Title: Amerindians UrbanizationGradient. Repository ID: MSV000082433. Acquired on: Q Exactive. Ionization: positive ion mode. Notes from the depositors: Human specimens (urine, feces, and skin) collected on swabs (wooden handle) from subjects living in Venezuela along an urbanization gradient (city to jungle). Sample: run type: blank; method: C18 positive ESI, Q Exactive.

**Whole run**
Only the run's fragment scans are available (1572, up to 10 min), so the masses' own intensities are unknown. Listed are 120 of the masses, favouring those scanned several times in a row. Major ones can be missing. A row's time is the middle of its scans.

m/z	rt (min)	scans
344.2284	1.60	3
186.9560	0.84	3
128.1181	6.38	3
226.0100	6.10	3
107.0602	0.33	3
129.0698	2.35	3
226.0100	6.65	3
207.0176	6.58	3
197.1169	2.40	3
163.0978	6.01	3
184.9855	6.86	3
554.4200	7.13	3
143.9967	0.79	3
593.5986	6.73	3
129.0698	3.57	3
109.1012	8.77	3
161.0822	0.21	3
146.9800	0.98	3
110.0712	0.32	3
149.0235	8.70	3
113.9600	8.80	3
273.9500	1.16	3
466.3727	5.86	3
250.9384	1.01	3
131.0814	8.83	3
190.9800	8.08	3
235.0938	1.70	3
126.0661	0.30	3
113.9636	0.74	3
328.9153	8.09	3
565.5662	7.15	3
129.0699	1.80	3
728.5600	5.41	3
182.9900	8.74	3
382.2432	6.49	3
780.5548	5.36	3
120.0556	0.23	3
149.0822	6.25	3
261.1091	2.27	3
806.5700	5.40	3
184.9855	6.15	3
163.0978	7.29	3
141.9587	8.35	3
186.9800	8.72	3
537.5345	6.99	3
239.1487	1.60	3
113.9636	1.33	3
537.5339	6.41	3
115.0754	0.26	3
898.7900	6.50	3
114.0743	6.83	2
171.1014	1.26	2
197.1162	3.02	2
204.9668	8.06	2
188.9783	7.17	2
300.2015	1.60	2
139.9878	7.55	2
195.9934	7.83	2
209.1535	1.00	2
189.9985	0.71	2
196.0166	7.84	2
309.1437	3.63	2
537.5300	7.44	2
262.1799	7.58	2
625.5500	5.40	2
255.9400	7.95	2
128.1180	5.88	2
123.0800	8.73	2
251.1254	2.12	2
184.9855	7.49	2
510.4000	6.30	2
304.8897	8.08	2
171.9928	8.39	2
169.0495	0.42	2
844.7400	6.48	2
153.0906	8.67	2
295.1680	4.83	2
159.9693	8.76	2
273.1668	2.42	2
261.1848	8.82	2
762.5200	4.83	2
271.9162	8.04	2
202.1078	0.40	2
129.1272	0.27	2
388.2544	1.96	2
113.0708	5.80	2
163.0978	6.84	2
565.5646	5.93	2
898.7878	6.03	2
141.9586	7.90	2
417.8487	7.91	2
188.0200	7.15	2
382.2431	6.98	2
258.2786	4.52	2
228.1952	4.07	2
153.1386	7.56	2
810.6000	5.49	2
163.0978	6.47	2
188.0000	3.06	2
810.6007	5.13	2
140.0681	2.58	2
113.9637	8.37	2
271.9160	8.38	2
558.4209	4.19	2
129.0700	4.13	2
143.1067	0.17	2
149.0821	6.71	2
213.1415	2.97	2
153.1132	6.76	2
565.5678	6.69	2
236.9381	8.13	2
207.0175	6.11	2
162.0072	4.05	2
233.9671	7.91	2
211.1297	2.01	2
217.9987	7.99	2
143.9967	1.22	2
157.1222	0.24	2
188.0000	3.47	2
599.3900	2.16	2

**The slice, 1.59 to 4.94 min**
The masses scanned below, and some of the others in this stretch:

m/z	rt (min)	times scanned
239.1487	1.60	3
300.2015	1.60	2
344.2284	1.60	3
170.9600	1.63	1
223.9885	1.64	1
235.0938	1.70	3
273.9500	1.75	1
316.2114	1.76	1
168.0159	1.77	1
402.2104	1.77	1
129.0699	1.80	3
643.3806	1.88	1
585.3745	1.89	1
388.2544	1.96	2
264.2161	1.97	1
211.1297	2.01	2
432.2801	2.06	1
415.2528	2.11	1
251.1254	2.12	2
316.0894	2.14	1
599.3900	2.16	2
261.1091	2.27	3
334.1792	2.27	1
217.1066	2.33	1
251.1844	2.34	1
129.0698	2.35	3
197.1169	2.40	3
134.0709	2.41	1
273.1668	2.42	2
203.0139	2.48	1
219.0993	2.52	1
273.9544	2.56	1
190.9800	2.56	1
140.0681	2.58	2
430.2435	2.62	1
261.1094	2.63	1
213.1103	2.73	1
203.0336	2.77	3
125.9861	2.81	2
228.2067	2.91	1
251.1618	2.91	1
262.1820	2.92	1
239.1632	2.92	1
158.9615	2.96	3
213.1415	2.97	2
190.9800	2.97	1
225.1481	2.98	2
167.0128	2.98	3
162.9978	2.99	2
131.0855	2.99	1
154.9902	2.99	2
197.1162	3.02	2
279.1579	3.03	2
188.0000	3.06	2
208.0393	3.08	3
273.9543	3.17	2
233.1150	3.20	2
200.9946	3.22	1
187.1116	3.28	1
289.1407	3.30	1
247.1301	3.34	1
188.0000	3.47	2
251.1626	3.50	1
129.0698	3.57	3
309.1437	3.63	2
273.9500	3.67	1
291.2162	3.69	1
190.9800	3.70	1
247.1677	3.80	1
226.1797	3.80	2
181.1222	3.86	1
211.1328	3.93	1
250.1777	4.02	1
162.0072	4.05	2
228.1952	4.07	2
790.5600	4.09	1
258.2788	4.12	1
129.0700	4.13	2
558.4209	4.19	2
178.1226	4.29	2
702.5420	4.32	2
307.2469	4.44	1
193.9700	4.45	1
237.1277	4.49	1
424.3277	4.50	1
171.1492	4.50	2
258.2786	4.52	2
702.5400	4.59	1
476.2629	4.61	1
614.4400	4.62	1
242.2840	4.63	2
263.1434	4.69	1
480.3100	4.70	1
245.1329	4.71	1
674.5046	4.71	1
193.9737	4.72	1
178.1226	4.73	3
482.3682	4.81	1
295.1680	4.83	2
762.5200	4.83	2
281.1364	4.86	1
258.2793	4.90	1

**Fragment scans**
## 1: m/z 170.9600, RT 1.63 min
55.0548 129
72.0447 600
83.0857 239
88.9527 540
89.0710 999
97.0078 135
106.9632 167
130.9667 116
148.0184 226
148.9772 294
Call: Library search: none. Formula: undetermined.

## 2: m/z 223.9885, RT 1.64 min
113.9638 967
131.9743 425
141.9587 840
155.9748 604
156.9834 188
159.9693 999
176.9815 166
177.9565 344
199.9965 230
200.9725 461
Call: Likely inorganic or metal-containing ion. Confidence 0.80.

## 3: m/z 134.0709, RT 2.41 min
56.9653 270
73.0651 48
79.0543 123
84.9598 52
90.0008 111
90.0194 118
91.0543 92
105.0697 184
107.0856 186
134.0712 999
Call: Tentative composition C7H8N3+. This spectrum alone may not be enough to confirm it.

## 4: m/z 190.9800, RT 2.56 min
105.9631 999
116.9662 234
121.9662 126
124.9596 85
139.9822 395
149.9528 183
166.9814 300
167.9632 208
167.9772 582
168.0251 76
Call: Likely inorganic or metal-containing ion. Confidence 0.80.

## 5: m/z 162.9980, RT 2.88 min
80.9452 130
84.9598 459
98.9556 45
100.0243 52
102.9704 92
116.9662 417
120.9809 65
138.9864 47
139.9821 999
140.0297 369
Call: Likely inorganic or metal-containing ion. Confidence 0.80.

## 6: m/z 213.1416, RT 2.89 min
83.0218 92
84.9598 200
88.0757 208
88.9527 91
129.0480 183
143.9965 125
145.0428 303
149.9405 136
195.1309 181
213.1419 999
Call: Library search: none. Formula: undetermined. Losses from the precursor: H2O to 195.1309.

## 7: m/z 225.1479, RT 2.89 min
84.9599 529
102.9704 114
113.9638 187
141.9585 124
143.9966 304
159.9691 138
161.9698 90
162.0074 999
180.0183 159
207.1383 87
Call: Tentative composition C13H21O3+. This scan alone may not settle the call. Much of the strong signal is not assigned to this ion.

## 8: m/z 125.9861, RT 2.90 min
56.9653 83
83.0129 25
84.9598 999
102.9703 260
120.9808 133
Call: Likely calcium adduct ion: CaC3H4NO2+. Confidence 0.65.

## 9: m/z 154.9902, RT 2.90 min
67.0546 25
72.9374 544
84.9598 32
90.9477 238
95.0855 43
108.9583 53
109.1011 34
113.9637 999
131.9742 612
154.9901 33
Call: Likely inorganic or metal-containing ion. Confidence 0.80.

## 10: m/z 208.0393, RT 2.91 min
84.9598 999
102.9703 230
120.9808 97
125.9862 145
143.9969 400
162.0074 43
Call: Likely calcium adduct ion: CaC7H10N3O2+. Confidence 0.80.

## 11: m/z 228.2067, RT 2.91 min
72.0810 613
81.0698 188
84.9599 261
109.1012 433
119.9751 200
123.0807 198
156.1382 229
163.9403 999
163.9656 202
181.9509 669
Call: Tentative composition C12H26N3O+. This scan alone may not settle the call.

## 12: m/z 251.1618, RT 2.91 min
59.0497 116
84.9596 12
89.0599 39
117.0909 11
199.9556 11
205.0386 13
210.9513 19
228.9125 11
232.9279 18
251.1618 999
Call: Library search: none. Formula: undetermined. Fragments with one fitting formula: 89.0599 C4H9O2+, 59.0497 C3H7O+.

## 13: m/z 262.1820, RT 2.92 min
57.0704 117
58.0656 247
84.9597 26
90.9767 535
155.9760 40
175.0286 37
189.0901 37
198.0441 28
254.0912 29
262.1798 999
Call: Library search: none. Formula: undetermined. Fragments with one fitting formula: 58.0656 C3H8N+, 57.0704 C4H9+.

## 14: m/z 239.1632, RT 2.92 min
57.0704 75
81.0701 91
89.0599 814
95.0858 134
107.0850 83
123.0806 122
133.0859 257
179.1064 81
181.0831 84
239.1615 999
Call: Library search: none. Ranked ion formulas (unconfirmed): C14H23O3+ 0.36. Fragments with one fitting formula: 107.0850 C8H11+, 95.0858 C7H11+, 89.0599 C4H9O2+, 81.0701 C6H9+, 57.0704 C4H9+.

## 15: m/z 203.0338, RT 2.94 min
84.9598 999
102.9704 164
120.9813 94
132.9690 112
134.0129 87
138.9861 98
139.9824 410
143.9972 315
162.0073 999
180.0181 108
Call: Likely calcium adduct ion: CaC5H11N2O4+. Confidence 0.66.

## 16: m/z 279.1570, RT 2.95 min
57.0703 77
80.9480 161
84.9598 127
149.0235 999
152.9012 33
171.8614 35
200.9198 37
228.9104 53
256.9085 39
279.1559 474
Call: Likely Diisobutyl phthalate, CC(C)COC(=O)c1ccccc1C(=O)OCC(C)C or a close isomer (C16H22O4, [M+H]+). Confidence 0.77. Likely class: Benzene and substituted derivatives.
Annotated peaks: m/z 57.0703 C4H9+; m/z 149.0235 C8H5O3+; m/z 279.1559 C16H23O4+ precursor

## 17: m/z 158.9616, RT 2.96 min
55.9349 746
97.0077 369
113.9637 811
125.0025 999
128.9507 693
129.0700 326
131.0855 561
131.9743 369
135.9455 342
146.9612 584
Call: Likely salt cluster ion. Confidence 0.97.

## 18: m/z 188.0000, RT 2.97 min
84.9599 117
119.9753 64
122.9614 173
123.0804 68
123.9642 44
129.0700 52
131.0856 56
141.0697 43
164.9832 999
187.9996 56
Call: Likely inorganic or metal-containing ion. Confidence 0.80.

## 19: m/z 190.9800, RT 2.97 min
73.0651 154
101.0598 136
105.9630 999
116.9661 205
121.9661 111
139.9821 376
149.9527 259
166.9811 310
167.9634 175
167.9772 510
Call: Likely inorganic or metal-containing ion. Confidence 0.80.

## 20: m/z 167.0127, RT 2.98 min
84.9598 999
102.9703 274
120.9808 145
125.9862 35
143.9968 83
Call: Likely inorganic or metal-containing ion. Confidence 0.80.

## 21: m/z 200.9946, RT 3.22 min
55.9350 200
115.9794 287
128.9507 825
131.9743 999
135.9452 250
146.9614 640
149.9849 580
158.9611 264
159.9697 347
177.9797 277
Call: Likely inorganic or metal-containing ion. Confidence 0.80.

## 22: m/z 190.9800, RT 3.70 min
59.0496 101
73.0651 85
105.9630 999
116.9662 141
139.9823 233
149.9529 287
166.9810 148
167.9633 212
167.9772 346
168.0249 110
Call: Likely inorganic or metal-containing ion. Confidence 0.80.

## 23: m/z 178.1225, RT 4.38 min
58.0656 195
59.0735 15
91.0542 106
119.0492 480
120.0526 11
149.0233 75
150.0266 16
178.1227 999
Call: The ion is C11H16NO+. Confidence 1.00. Likely class: Benzene and substituted derivatives.
Annotated peaks: m/z 58.0656 C3H8N+; m/z 91.0542 C7H7+; m/z 119.0492 C8H7O+; m/z 178.1227 C11H16NO+ precursor
Structure candidates for C11H16NO [M]+, most likely first: 0.31 (3-formylphenyl)methyl-trimethylazanium, C[N+](C)(C)Cc1cccc(C=O)c1; 0.27 (2-formylphenyl)methyl-trimethylazanium, C[N+](C)(C)Cc1ccccc1C=O; 0.16 trimethyl(phenacyl)azanium, C[N+](C)(C)CC(=O)c1ccccc1; 0.04 (4-formylphenyl)methyl-trimethylazanium, C[N+](C)(C)Cc1ccc(C=O)cc1; 0.22 not listed

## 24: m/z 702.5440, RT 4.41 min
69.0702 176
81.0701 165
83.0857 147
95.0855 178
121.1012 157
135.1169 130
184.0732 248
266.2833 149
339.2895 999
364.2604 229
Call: [M+H]+ of PE O-34:2, C39H76NO7P. Confidence 0.92.
Annotated peaks: m/z 69.0702 C5H9+; m/z 81.0701 C6H9+; m/z 83.0857 C6H11+; m/z 95.0855 C7H11+; m/z 121.1012 C9H13+; m/z 135.1169 C10H15+; m/z 184.0732 C5H15NO4P+; m/z 266.2833 C18H36N+; m/z 339.2895 C21H39O3+; m/z 364.2604 C18H39NO4P+

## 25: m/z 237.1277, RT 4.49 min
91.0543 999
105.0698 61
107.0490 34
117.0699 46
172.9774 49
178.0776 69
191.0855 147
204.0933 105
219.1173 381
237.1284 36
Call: The ion is C17H17O+. Confidence 1.00.
Annotated peaks: m/z 91.0543 C7H7+; m/z 105.0698 C8H9+; m/z 117.0699 C9H9+; m/z 191.0855 C15H11+; m/z 204.0933 C16H12+•; m/z 219.1173 C17H15+; m/z 237.1284 C17H17O+ precursor

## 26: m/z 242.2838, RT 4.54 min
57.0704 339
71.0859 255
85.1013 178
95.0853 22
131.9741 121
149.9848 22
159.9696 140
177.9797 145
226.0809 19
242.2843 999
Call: The ion is C16H36N+. Confidence 1.00. Likely class: Organonitrogen compounds.
Annotated peaks: m/z 57.0704 C4H9+; m/z 71.0859 C5H11+; m/z 85.1013 C6H13+; m/z 242.2843 C16H36N+ precursor

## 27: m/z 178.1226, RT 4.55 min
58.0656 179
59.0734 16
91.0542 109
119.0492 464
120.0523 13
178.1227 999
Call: The ion is C11H16NO+. Confidence 1.00. Likely class: Benzene and substituted derivatives.
Annotated peaks: m/z 58.0656 C3H8N+; m/z 91.0542 C7H7+; m/z 119.0492 C8H7O+; m/z 178.1227 C11H16NO+ precursor
Structure candidates for C11H16NO [M]+, most likely first: 0.31 (3-formylphenyl)methyl-trimethylazanium, C[N+](C)(C)Cc1cccc(C=O)c1; 0.27 (2-formylphenyl)methyl-trimethylazanium, C[N+](C)(C)Cc1ccccc1C=O; 0.16 trimethyl(phenacyl)azanium, C[N+](C)(C)CC(=O)c1ccccc1; 0.04 (4-formylphenyl)methyl-trimethylazanium, C[N+](C)(C)Cc1ccc(C=O)cc1; 0.22 not listed

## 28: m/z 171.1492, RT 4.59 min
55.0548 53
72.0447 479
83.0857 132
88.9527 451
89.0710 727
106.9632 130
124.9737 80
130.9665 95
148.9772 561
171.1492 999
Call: The ion is C9H19N2O+. Confidence 0.96.
Annotated peaks: m/z 55.0548 C4H7+; m/z 72.0447 C3H6NO+; m/z 83.0857 C6H11+; m/z 89.0710 C3H9N2O+; m/z 171.1492 C9H19N2O+ precursor
Structure candidates for C9H18N2O [M+H]+, most likely first: 0.37 3-Cyclohexyl-1,1-dimethylurea, CN(C)C(=O)NC1CCCCC1; 0.63 not listed

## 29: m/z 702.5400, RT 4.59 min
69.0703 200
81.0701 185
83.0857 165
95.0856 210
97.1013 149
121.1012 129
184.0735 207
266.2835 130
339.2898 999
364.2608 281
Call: The ion is C39H77NO7P+. Confidence 1.00. Likely class: Glycerophospholipids.
Annotated peaks: m/z 69.0703 C5H9+; m/z 81.0701 C6H9+; m/z 83.0857 C6H11+; m/z 95.0856 C7H11+; m/z 97.1013 C7H13+; m/z 121.1012 C9H13+; m/z 184.0735 C5H15NO4P+; m/z 266.2835 C18H36N+; m/z 339.2898 C21H39O3+; m/z 364.2608 C18H39NO4P+

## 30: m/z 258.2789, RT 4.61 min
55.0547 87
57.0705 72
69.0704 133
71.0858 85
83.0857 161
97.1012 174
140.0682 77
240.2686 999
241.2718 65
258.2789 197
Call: Ion C16H36NO+, likely [M+H]+ of C16H35NO; structure open. Confidence 0.99.
Annotated peaks: m/z 55.0547 C4H7+; m/z 57.0705 C4H9+; m/z 69.0704 C5H9+; m/z 71.0858 C5H11+; m/z 83.0857 C6H11+; m/z 97.1012 C7H13+; m/z 240.2686 C16H34N+; m/z 258.2789 C16H36NO+ precursor
Structure candidates for C16H35NO [M+H]+, most likely first: 0.22 1-aminohexadecan-2-ol, CCCCCCCCCCCCCCC(O)CN; 0.03 CCCCCCCCCCCCC(O)CCCN (in silico); 0.75 not listed

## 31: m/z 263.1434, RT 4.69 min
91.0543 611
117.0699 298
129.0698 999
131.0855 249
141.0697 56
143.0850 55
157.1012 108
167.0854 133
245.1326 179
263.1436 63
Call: The ion is C19H19O+. Confidence 1.00.
Annotated peaks: m/z 91.0543 C7H7+; m/z 117.0699 C9H9+; m/z 129.0698 C10H9+; m/z 131.0855 C10H11+; m/z 141.0697 C11H9+; m/z 143.0850 C11H11+; m/z 157.1012 C12H13+; m/z 167.0854 C13H11+; m/z 245.1326 C19H17+; m/z 263.1436 C19H19O+ precursor

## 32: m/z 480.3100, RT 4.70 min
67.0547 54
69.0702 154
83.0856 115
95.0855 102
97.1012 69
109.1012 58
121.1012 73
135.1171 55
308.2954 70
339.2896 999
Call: [M+H]+ of LPE 18:1, C23H46NO7P (rule-based lipid annotation).
Annotated peaks: m/z 67.0547 C5H7+; m/z 69.0702 C5H9+; m/z 83.0856 C6H11+; m/z 95.0855 C7H11+; m/z 97.1012 C7H13+; m/z 109.1012 C8H13+; m/z 121.1012 C9H13+; m/z 135.1171 C10H15+; m/z 308.2954 C20H38NO+; m/z 339.2896 C21H39O3+

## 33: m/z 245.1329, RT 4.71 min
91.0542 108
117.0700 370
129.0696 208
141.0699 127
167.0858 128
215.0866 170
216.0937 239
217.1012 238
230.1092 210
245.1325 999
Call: The ion is C19H17+. Confidence 1.00.
Annotated peaks: m/z 91.0542 C7H7+; m/z 117.0700 C9H9+; m/z 129.0696 C10H9+; m/z 141.0699 C11H9+; m/z 167.0858 C13H11+; m/z 215.0866 C17H11+; m/z 216.0937 C17H12+•; m/z 217.1012 C17H13+; m/z 230.1092 C18H14+•; m/z 245.1325 C19H17+ precursor

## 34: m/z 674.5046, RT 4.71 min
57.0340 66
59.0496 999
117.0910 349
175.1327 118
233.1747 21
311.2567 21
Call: C33H68O12, seen as [M+NH4]+; assigned to PPG (11), CC(O)COC(C)COC(C)COC(C)COC(C)COC(C)COC(C)COC(C)COC(C)COC(C)COC(C)CO. Confidence 0.93. Likely class: Organooxygen compounds.
Annotated peaks: m/z 57.0340 C3H5O+; m/z 59.0496 C3H7O+; m/z 117.0910 C6H13O2+; m/z 175.1327 C9H19O3+
Structure candidates for C33H68O12 [M+NH4]+, most likely first: 0.93 PPG (11), CC(O)COC(C)COC(C)COC(C)COC(C)COC(C)COC(C)COC(C)COC(C)COC(C)COC(C)CO; 0.07 not listed

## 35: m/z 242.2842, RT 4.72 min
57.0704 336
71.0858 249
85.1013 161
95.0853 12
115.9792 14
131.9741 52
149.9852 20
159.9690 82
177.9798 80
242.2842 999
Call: The ion is C16H36N+. Confidence 1.00. Likely class: Organonitrogen compounds.
Annotated peaks: m/z 57.0704 C4H9+; m/z 71.0858 C5H11+; m/z 85.1013 C6H13+; m/z 242.2842 C16H36N+ precursor

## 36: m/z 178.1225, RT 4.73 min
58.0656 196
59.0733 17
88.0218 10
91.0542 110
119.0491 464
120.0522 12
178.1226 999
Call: The ion is C11H16NO+. Confidence 1.00. Likely class: Benzene and substituted derivatives.
Annotated peaks: m/z 58.0656 C3H8N+; m/z 91.0542 C7H7+; m/z 119.0491 C8H7O+; m/z 178.1226 C11H16NO+ precursor
Structure candidates for C11H16NO [M]+, most likely first: 0.31 (3-formylphenyl)methyl-trimethylazanium, C[N+](C)(C)Cc1cccc(C=O)c1; 0.27 (2-formylphenyl)methyl-trimethylazanium, C[N+](C)(C)Cc1ccccc1C=O; 0.16 trimethyl(phenacyl)azanium, C[N+](C)(C)CC(=O)c1ccccc1; 0.04 (4-formylphenyl)methyl-trimethylazanium, C[N+](C)(C)Cc1ccc(C=O)cc1; 0.22 not listed

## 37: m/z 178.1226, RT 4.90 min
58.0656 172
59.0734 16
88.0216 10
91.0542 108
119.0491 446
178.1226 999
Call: The ion is C11H16NO+. Confidence 1.00. Likely class: Benzene and substituted derivatives.
Annotated peaks: m/z 58.0656 C3H8N+; m/z 91.0542 C7H7+; m/z 119.0491 C8H7O+; m/z 178.1226 C11H16NO+ precursor
Structure candidates for C11H16NO [M]+, most likely first: 0.31 (3-formylphenyl)methyl-trimethylazanium, C[N+](C)(C)Cc1cccc(C=O)c1; 0.27 (2-formylphenyl)methyl-trimethylazanium, C[N+](C)(C)Cc1ccccc1C=O; 0.16 trimethyl(phenacyl)azanium, C[N+](C)(C)CC(=O)c1ccccc1; 0.04 (4-formylphenyl)methyl-trimethylazanium, C[N+](C)(C)Cc1ccc(C=O)cc1; 0.22 not listed

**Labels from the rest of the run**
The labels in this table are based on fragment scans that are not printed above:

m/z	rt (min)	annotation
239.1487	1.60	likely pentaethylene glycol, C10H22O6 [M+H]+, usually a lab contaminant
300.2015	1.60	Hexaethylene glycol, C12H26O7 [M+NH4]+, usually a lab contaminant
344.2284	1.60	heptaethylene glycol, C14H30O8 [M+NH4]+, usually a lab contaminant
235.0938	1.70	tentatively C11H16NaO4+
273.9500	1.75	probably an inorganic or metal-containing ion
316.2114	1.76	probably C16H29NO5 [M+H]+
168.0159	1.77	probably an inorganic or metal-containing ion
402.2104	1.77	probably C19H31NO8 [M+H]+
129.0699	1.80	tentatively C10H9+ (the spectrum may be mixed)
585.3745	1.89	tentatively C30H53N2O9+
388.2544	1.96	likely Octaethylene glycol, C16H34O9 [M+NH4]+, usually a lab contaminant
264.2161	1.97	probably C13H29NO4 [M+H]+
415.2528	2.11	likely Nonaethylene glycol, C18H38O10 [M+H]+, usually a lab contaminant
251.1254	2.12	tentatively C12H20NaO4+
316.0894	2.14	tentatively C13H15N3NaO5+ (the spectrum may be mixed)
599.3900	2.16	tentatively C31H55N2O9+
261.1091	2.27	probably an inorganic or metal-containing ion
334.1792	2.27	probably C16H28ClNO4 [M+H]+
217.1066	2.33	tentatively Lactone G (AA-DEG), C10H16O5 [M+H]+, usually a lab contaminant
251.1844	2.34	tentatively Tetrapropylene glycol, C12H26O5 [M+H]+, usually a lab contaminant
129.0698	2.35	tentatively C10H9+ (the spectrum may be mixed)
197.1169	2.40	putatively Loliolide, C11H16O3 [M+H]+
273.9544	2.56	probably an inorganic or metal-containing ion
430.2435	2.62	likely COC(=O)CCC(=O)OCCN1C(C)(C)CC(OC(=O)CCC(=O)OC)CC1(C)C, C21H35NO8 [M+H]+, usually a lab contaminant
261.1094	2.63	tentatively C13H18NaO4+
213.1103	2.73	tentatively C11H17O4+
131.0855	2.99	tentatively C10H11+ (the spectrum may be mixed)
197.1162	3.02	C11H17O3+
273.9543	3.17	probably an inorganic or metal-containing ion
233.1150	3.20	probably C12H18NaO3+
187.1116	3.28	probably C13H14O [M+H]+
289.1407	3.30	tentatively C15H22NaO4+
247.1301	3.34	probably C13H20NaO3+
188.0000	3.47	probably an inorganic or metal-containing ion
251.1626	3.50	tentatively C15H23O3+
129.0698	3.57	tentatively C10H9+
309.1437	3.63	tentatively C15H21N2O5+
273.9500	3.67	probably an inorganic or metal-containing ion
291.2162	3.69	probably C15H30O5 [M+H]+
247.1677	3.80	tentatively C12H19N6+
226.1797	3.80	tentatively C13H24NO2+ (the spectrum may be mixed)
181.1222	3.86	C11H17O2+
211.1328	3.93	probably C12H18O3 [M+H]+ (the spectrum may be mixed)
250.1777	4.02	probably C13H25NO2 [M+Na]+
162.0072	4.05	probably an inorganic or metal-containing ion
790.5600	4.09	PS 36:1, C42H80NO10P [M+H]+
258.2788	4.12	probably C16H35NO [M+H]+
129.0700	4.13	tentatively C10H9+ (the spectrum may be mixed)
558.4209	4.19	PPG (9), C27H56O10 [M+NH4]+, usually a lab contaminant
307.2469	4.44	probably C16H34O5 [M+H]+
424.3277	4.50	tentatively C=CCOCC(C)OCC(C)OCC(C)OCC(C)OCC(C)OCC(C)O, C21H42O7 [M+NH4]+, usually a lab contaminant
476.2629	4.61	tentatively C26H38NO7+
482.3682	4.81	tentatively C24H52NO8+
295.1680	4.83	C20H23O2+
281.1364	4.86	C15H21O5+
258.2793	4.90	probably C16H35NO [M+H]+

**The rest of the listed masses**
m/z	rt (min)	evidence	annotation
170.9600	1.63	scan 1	no label
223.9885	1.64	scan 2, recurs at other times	probably an inorganic or metal-containing ion (perhaps background, or a peak's tail)
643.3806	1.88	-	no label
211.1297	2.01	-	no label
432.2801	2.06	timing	probably [M+NH4]+ of the molecule that gives 415.2528 (likely Nonaethylene glycol), usually a lab contaminant
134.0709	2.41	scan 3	tentatively C7H8N3+
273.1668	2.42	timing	probably [M+Na]+ of the molecule that gives 251.1844 (tentatively Tetrapropylene glycol), usually a lab contaminant
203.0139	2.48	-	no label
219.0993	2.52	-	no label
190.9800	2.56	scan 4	probably an inorganic or metal-containing ion
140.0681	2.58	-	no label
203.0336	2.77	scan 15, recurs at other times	probably a calcium adduct ion (perhaps background, or a peak's tail)
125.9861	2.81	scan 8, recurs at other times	probably a calcium adduct ion (perhaps background, or a peak's tail)
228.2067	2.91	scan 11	tentatively C12H26N3O+
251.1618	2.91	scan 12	no label
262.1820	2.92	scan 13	no label
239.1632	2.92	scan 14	no label
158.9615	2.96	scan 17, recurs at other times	probably a salt cluster ion (perhaps background, or a peak's tail)
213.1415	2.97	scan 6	no label
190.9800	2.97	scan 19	probably an inorganic or metal-containing ion
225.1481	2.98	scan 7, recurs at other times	tentatively C13H21O3+ (the spectrum may be mixed) (perhaps background, or a peak's tail)
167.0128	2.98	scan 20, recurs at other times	probably an inorganic or metal-containing ion (perhaps background, or a peak's tail)
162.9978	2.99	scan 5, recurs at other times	probably an inorganic or metal-containing ion (perhaps background, or a peak's tail)
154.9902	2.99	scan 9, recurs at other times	probably an inorganic or metal-containing ion (perhaps background, or a peak's tail)
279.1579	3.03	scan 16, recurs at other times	likely Diisobutyl phthalate or an isomer, C16H22O4 [M+H]+, usually a lab contaminant (perhaps background, or a peak's tail)
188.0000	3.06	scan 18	probably an inorganic or metal-containing ion
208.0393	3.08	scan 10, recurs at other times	probably a calcium adduct ion (perhaps background, or a peak's tail)
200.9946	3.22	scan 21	probably an inorganic or metal-containing ion
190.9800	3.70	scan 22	probably an inorganic or metal-containing ion
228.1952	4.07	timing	probably [M+H]+ of the molecule that gives 250.1777 (C13H25NO2)
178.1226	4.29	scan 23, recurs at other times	C11H16NO+ (perhaps background, or a peak's tail)
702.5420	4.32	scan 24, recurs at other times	PE O-34:2, C39H76NO7P [M+H]+ (perhaps background, or a peak's tail)
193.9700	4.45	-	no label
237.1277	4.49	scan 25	C17H17O+
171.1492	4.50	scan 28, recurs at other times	C9H19N2O+ (perhaps background, or a peak's tail)
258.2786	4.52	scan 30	probably C16H35NO [M+H]+
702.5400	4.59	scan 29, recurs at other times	C39H77NO7P+ (perhaps background, or a peak's tail)
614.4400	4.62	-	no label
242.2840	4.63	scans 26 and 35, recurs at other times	C16H36N+ (perhaps background, or a peak's tail)
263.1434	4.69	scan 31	C19H19O+
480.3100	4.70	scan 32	LPE 18:1, C23H46NO7P [M+H]+
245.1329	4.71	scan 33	C19H17+
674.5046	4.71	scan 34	PPG (11), C33H68O12 [M+NH4]+, usually a lab contaminant
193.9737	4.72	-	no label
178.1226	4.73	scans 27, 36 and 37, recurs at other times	C11H16NO+ (perhaps background, or a peak's tail)
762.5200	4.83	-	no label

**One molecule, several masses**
- At 2.11 min, 2 masses probably come from one molecule, likely Nonaethylene glycol (C18H38O10), usually a lab contaminant: 415.2528 [M+H]+ and 432.2801 [M+NH4]+.
- At 2.34 min, 2 masses probably come from one molecule, tentatively Tetrapropylene glycol (C12H26O5), usually a lab contaminant: 251.1844 [M+H]+ and 273.1668 [M+Na]+.
- At 4.02 min, 2 masses probably come from one molecule, C13H25NO2: 250.1777 [M+Na]+ and 228.1952 [M+H]+.